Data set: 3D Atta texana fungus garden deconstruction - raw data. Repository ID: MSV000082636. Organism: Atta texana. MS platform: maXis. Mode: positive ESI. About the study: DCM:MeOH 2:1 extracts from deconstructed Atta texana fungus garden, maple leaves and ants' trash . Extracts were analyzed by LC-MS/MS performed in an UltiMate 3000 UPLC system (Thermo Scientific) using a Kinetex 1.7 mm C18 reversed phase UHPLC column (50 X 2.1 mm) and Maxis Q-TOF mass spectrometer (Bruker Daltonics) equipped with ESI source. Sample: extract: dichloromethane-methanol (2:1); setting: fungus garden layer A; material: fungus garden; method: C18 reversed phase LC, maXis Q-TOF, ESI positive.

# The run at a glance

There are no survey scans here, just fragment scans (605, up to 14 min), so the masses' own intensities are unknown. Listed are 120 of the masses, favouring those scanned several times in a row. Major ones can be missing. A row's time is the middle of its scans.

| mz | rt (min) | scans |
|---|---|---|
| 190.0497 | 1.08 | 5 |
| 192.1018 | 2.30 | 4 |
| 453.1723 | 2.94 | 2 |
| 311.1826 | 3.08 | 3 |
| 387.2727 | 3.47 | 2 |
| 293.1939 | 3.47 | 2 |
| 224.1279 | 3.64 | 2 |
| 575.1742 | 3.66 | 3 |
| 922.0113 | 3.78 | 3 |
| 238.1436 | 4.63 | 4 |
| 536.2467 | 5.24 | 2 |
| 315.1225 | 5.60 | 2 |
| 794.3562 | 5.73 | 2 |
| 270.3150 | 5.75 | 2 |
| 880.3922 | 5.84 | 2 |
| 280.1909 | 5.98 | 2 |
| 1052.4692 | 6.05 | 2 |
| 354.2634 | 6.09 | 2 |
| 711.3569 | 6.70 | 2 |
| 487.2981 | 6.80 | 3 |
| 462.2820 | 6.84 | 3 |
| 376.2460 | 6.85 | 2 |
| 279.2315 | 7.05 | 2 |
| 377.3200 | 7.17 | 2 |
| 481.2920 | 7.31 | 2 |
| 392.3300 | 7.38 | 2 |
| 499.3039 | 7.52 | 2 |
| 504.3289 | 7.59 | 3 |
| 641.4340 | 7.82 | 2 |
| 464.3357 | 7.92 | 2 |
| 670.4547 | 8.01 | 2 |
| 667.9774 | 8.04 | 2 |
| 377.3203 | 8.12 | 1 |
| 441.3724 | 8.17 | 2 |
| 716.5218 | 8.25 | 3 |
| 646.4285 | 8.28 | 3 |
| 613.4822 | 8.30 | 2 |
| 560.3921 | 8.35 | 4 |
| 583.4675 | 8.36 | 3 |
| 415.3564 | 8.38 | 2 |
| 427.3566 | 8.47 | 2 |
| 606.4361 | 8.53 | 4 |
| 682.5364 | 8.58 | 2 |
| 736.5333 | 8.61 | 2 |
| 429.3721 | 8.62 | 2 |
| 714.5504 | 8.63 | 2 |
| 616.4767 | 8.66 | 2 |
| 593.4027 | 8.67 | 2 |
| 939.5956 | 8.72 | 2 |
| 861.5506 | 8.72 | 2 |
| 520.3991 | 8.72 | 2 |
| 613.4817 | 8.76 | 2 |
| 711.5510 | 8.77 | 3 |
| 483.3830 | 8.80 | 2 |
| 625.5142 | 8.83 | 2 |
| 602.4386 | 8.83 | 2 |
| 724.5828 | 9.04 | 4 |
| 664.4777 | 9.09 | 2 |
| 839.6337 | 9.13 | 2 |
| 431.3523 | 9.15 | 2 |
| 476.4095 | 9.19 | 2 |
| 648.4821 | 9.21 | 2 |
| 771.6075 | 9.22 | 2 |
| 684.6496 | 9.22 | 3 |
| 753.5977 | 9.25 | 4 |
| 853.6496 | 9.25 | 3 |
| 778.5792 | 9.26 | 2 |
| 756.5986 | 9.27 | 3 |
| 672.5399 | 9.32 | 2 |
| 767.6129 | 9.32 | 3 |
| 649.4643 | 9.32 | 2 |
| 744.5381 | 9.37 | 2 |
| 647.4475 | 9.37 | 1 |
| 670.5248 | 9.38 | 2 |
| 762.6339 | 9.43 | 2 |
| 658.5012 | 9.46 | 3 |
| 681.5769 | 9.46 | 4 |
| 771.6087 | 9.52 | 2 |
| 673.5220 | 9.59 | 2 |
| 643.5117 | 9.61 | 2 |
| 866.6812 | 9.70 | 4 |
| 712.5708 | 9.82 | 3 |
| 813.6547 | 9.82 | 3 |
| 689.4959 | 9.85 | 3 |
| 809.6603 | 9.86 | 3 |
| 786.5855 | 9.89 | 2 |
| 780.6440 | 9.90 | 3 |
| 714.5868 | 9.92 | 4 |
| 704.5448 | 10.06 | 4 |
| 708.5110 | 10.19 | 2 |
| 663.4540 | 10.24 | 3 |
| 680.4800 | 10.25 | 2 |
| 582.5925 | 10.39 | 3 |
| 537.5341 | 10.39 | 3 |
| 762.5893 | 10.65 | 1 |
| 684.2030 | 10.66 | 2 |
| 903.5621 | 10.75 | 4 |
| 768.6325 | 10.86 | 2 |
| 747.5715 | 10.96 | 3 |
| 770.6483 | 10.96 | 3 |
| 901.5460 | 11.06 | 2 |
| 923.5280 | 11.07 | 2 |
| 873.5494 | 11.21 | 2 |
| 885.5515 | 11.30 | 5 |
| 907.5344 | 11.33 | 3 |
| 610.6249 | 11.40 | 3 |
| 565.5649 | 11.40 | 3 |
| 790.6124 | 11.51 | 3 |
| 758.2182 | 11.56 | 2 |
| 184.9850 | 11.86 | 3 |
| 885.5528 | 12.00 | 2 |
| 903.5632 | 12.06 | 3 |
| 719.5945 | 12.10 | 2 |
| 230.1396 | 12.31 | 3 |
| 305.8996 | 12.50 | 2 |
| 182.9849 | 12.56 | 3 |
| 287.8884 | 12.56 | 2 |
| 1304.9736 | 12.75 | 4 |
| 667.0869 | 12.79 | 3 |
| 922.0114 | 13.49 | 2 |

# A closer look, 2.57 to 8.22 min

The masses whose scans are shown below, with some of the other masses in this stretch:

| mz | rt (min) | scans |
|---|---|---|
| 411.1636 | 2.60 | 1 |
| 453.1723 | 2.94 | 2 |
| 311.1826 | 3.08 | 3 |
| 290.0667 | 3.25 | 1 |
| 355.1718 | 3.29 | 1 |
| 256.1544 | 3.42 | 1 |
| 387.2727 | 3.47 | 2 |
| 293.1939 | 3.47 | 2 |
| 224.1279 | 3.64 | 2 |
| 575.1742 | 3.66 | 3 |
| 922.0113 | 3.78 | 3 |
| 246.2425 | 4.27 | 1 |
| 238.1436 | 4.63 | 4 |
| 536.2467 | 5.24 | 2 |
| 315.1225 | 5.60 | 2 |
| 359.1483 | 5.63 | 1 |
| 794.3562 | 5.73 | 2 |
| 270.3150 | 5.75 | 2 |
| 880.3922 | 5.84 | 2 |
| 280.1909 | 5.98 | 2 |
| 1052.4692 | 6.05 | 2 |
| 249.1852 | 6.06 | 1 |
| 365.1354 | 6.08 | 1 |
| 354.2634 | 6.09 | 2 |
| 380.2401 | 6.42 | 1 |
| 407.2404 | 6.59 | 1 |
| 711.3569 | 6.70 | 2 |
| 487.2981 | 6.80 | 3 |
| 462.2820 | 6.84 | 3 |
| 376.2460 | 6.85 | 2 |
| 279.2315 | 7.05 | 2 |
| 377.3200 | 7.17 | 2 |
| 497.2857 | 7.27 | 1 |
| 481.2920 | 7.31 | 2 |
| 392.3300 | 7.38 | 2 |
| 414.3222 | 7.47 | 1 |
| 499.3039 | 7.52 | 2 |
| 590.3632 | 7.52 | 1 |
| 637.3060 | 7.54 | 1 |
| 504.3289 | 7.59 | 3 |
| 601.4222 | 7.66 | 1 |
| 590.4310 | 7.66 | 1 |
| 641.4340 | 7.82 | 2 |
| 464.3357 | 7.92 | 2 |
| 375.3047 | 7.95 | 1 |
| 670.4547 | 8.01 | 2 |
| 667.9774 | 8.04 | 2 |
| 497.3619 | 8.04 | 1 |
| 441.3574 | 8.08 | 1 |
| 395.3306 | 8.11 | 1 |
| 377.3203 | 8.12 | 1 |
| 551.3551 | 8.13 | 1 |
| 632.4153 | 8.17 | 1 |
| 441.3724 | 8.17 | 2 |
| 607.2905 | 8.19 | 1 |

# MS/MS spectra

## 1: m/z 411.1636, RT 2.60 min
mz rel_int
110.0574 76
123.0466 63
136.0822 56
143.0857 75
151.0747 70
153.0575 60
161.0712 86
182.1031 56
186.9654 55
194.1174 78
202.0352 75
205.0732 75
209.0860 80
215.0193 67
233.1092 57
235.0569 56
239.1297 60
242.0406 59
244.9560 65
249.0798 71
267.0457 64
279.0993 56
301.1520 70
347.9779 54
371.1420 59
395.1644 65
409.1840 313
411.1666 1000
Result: Low-mass fragments fit 143.0857 C11H11+.

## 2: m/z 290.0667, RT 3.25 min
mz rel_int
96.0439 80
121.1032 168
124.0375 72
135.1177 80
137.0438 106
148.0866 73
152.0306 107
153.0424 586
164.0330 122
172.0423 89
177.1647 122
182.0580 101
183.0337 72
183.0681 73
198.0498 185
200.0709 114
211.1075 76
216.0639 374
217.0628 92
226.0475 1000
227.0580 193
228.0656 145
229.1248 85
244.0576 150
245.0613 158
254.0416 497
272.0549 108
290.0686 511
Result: Low-mass fragments fit 148.0866 C8H10N3+.

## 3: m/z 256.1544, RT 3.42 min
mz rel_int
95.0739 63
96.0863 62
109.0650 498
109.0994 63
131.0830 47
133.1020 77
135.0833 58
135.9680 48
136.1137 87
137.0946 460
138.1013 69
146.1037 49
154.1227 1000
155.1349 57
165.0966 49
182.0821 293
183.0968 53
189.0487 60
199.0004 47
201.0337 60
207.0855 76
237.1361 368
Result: Low-mass fragments fit 154.1227 C9H16NO+, 109.0650 C7H9O+.

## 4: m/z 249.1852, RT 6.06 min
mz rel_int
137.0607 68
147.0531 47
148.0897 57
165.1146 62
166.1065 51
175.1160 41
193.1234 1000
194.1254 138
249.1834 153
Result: Neutral losses: C4H8 to 193.1234. Best ion formula, uncertain: C16H25O2+. A better scan would help confirm this.

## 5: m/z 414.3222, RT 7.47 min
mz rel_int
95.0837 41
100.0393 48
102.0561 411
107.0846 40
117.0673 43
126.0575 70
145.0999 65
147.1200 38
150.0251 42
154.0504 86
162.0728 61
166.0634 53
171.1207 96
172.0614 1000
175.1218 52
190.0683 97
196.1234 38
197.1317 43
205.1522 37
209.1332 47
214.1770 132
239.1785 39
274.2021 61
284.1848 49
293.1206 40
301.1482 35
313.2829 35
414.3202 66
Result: Best ion formula, uncertain: C23H44NO5+. A better scan would help confirm this.

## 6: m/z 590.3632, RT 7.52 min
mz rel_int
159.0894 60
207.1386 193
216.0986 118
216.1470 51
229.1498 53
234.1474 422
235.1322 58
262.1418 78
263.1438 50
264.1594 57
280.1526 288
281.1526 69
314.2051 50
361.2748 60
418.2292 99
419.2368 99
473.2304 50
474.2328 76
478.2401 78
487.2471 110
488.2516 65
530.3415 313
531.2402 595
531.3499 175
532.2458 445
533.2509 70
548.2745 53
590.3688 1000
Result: Neutral losses: C2H4O2 to 530.3415.

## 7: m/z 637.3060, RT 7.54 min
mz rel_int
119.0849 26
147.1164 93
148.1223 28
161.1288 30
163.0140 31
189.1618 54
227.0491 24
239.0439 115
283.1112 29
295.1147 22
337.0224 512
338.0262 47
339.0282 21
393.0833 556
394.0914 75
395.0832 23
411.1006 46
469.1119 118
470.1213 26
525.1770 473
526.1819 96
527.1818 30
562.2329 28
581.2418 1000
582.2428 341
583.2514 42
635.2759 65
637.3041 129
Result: Neutral losses: C4H8 to 581.2418. Low-mass fragments fit 147.1164 C11H15+.

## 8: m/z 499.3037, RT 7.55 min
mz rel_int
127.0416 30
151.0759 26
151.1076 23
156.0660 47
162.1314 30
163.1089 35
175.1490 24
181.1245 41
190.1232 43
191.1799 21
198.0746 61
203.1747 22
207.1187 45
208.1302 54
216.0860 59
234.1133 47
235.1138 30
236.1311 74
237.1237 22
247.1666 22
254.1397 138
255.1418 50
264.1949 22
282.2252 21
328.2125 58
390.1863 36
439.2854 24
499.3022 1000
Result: Best ion formula, uncertain: C28H44NaO6+. A better scan would help confirm this.

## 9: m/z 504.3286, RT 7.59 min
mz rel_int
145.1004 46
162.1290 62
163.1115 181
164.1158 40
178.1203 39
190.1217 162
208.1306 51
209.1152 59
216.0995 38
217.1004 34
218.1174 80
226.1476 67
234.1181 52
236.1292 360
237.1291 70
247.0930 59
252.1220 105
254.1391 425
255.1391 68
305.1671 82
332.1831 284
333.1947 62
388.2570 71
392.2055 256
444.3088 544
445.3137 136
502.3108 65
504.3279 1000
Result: Neutral losses: C2H4O2 to 444.3088. Assigned product ions: 332.1831 C17H27NNaO4+, 254.1391 C13H20NO4+. Best ion formula, uncertain: C27H47NNaO6+. Estimated probability 0.61.

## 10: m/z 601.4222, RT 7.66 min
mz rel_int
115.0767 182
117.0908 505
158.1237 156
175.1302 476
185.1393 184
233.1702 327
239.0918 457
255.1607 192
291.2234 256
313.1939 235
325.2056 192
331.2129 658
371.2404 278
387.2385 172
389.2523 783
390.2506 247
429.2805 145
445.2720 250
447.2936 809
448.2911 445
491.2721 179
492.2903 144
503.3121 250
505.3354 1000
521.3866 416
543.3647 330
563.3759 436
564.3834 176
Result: Best ion formula, uncertain: C40H57O4+. A better scan would help confirm this. Some main peaks are unassigned, so the spectrum may be mixed.

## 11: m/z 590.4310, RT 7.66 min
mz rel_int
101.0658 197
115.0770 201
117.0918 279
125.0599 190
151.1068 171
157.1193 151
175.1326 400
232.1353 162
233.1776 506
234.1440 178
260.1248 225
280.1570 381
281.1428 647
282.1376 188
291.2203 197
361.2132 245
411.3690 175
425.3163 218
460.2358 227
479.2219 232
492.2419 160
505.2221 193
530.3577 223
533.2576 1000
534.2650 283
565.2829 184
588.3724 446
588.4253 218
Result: Low-mass fragments fit 151.1068 C5H15N2O3+, 125.0599 C7H9O2+.

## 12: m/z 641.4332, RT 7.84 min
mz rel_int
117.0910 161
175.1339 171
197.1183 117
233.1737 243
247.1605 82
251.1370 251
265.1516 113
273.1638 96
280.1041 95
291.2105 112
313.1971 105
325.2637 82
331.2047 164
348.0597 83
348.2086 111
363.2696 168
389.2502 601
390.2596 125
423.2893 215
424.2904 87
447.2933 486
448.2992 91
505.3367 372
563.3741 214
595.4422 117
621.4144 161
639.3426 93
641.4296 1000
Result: Low-mass fragments fit 117.0910 C6H13O2+.

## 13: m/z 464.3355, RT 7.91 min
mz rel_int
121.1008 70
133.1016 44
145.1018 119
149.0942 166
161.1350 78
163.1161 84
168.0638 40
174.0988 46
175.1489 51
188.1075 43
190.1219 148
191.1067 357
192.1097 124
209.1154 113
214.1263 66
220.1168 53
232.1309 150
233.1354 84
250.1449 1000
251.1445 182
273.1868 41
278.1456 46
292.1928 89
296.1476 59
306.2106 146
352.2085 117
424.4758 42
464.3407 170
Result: Assigned ions: 191.1067 C12H15O2+, 190.1219 C12H16NO+, 145.1018 C11H13+, 121.1008 C9H13+. Best ion formula, uncertain: C27H46NO5+.

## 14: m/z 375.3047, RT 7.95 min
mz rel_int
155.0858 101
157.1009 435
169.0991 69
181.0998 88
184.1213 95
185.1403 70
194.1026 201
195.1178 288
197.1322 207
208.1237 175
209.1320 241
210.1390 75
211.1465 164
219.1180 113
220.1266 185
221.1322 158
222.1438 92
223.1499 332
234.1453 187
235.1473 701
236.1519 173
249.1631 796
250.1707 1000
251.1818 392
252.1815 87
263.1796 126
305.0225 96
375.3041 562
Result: Best ion formula, uncertain: C28H39+. A better scan would help confirm this. Estimated probability 0.76.

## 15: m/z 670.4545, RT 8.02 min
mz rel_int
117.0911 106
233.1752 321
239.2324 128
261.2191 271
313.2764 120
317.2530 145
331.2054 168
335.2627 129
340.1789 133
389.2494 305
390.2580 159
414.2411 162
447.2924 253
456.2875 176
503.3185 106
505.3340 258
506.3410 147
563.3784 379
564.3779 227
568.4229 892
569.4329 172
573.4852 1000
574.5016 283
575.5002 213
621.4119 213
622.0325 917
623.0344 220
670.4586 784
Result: Low-mass fragments fit 117.0911 C6H13O2+.

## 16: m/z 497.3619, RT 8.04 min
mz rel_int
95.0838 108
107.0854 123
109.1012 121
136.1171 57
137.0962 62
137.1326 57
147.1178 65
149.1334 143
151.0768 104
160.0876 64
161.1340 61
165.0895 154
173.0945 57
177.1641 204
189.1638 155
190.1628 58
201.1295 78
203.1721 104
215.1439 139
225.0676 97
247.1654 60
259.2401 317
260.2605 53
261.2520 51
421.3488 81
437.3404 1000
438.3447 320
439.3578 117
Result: Neutral losses: C2H4O2 to 437.3404. Fragments: 437.3404 C30H45O2+, 177.1641 C13H21+. Best ion formula, uncertain: C32H49O4+. Estimated probability 0.83.

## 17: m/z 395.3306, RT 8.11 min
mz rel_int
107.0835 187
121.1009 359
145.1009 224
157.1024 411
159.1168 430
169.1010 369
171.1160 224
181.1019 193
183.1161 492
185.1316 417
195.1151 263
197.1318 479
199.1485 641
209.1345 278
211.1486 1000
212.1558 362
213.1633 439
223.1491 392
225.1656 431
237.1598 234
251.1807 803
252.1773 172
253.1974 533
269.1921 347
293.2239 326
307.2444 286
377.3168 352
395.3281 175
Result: Fragment formulas: 213.1633 C16H21+, 211.1486 C16H19+, 199.1485 C15H19+, 197.1318 C15H17+, 183.1161 C14H15+, 159.1168 C12H15+. Ion formula C28H43O+; adduct and structure open.

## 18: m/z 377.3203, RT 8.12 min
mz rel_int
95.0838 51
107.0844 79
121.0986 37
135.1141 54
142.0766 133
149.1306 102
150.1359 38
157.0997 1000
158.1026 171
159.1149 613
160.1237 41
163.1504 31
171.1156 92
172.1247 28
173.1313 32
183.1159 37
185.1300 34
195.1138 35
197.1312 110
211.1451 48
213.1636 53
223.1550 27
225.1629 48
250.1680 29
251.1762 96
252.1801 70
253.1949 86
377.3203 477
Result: Ion formula C28H41+; adduct and structure open. A better scan would help confirm this.

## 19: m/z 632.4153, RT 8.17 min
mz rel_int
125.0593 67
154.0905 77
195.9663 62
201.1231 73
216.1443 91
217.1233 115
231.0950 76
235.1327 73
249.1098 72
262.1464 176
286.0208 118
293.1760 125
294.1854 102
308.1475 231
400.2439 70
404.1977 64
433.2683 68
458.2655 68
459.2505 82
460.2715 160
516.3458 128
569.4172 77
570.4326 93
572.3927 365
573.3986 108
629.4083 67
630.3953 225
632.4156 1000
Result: Neutral losses: C2H4O2 to 572.3927. Best ion formula, uncertain: C36H58NO8+. A better scan would help confirm this.

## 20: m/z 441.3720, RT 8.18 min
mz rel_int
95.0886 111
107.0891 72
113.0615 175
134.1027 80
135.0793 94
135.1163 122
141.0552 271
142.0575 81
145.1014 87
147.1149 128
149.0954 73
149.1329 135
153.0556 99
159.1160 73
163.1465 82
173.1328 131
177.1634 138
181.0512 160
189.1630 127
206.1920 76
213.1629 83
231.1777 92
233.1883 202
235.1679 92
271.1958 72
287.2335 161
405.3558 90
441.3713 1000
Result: Assigned ions: 177.1634 C13H21+, 149.1329 C11H17+. Ion formula C30H49O2+; adduct and structure open.

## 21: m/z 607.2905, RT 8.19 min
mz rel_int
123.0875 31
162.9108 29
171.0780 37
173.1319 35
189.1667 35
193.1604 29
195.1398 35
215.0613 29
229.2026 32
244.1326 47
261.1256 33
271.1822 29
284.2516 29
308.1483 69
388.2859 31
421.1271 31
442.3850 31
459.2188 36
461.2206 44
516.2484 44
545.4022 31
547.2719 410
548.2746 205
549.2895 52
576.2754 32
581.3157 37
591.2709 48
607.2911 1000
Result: Neutral losses: C2H4O2 to 547.2719. Best ion formula, uncertain: C36H39N4O5+. A better scan would help confirm this. Estimated probability 0.82.

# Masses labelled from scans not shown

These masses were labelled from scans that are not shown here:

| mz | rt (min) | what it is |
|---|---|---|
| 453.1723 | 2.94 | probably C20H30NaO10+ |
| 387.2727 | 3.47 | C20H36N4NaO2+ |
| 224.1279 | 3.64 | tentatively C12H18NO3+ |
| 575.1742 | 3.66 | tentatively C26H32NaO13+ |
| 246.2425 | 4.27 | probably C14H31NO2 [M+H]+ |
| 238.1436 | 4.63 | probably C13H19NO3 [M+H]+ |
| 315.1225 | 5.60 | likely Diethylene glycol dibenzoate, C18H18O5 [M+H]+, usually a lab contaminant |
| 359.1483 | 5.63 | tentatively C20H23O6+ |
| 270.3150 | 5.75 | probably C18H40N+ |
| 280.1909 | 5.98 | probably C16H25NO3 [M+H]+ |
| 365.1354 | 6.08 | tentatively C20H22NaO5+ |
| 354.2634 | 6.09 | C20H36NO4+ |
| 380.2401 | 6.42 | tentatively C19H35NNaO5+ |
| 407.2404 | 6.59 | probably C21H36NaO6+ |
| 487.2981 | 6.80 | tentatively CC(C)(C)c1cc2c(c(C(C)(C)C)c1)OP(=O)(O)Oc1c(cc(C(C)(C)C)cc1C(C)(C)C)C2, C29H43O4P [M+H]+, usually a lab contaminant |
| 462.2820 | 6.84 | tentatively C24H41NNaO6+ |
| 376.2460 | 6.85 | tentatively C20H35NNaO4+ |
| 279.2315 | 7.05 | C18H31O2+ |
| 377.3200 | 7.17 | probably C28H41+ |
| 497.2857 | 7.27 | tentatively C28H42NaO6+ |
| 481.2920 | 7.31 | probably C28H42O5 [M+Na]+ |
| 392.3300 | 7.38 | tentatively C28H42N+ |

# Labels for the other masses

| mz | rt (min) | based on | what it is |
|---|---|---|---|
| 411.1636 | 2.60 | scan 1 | unlabelled |
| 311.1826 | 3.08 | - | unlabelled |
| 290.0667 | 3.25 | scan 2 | unlabelled |
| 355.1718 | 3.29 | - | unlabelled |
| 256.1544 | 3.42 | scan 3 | unlabelled |
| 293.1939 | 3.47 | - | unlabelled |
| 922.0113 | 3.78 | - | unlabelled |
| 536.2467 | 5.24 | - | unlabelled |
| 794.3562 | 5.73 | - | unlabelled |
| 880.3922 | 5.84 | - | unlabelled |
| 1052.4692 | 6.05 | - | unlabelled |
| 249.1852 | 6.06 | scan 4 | tentatively C16H25O2+ |
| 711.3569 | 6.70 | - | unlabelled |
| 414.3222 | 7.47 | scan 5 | tentatively C23H44NO5+ |
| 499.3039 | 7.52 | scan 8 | tentatively C28H44NaO6+ |
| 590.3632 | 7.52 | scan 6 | unlabelled |
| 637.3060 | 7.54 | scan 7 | unlabelled |
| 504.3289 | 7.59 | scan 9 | tentatively C27H47NNaO6+ |
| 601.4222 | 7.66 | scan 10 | tentatively C40H57O4+ (the spectrum may be mixed) |
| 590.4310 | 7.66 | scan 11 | unlabelled |
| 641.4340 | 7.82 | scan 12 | unlabelled |
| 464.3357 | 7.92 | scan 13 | tentatively C27H46NO5+ |
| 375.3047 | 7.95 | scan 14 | tentatively C28H39+ |
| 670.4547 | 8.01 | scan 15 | unlabelled |
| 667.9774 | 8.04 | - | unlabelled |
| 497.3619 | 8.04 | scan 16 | tentatively C32H49O4+ |
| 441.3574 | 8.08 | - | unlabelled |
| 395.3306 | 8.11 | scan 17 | probably C28H43O+ |
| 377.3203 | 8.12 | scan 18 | probably C28H41+ |
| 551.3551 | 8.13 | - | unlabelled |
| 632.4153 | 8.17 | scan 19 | tentatively C36H58NO8+ |
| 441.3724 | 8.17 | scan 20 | probably C30H49O2+ |
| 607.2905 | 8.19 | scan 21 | tentatively C36H39N4O5+ |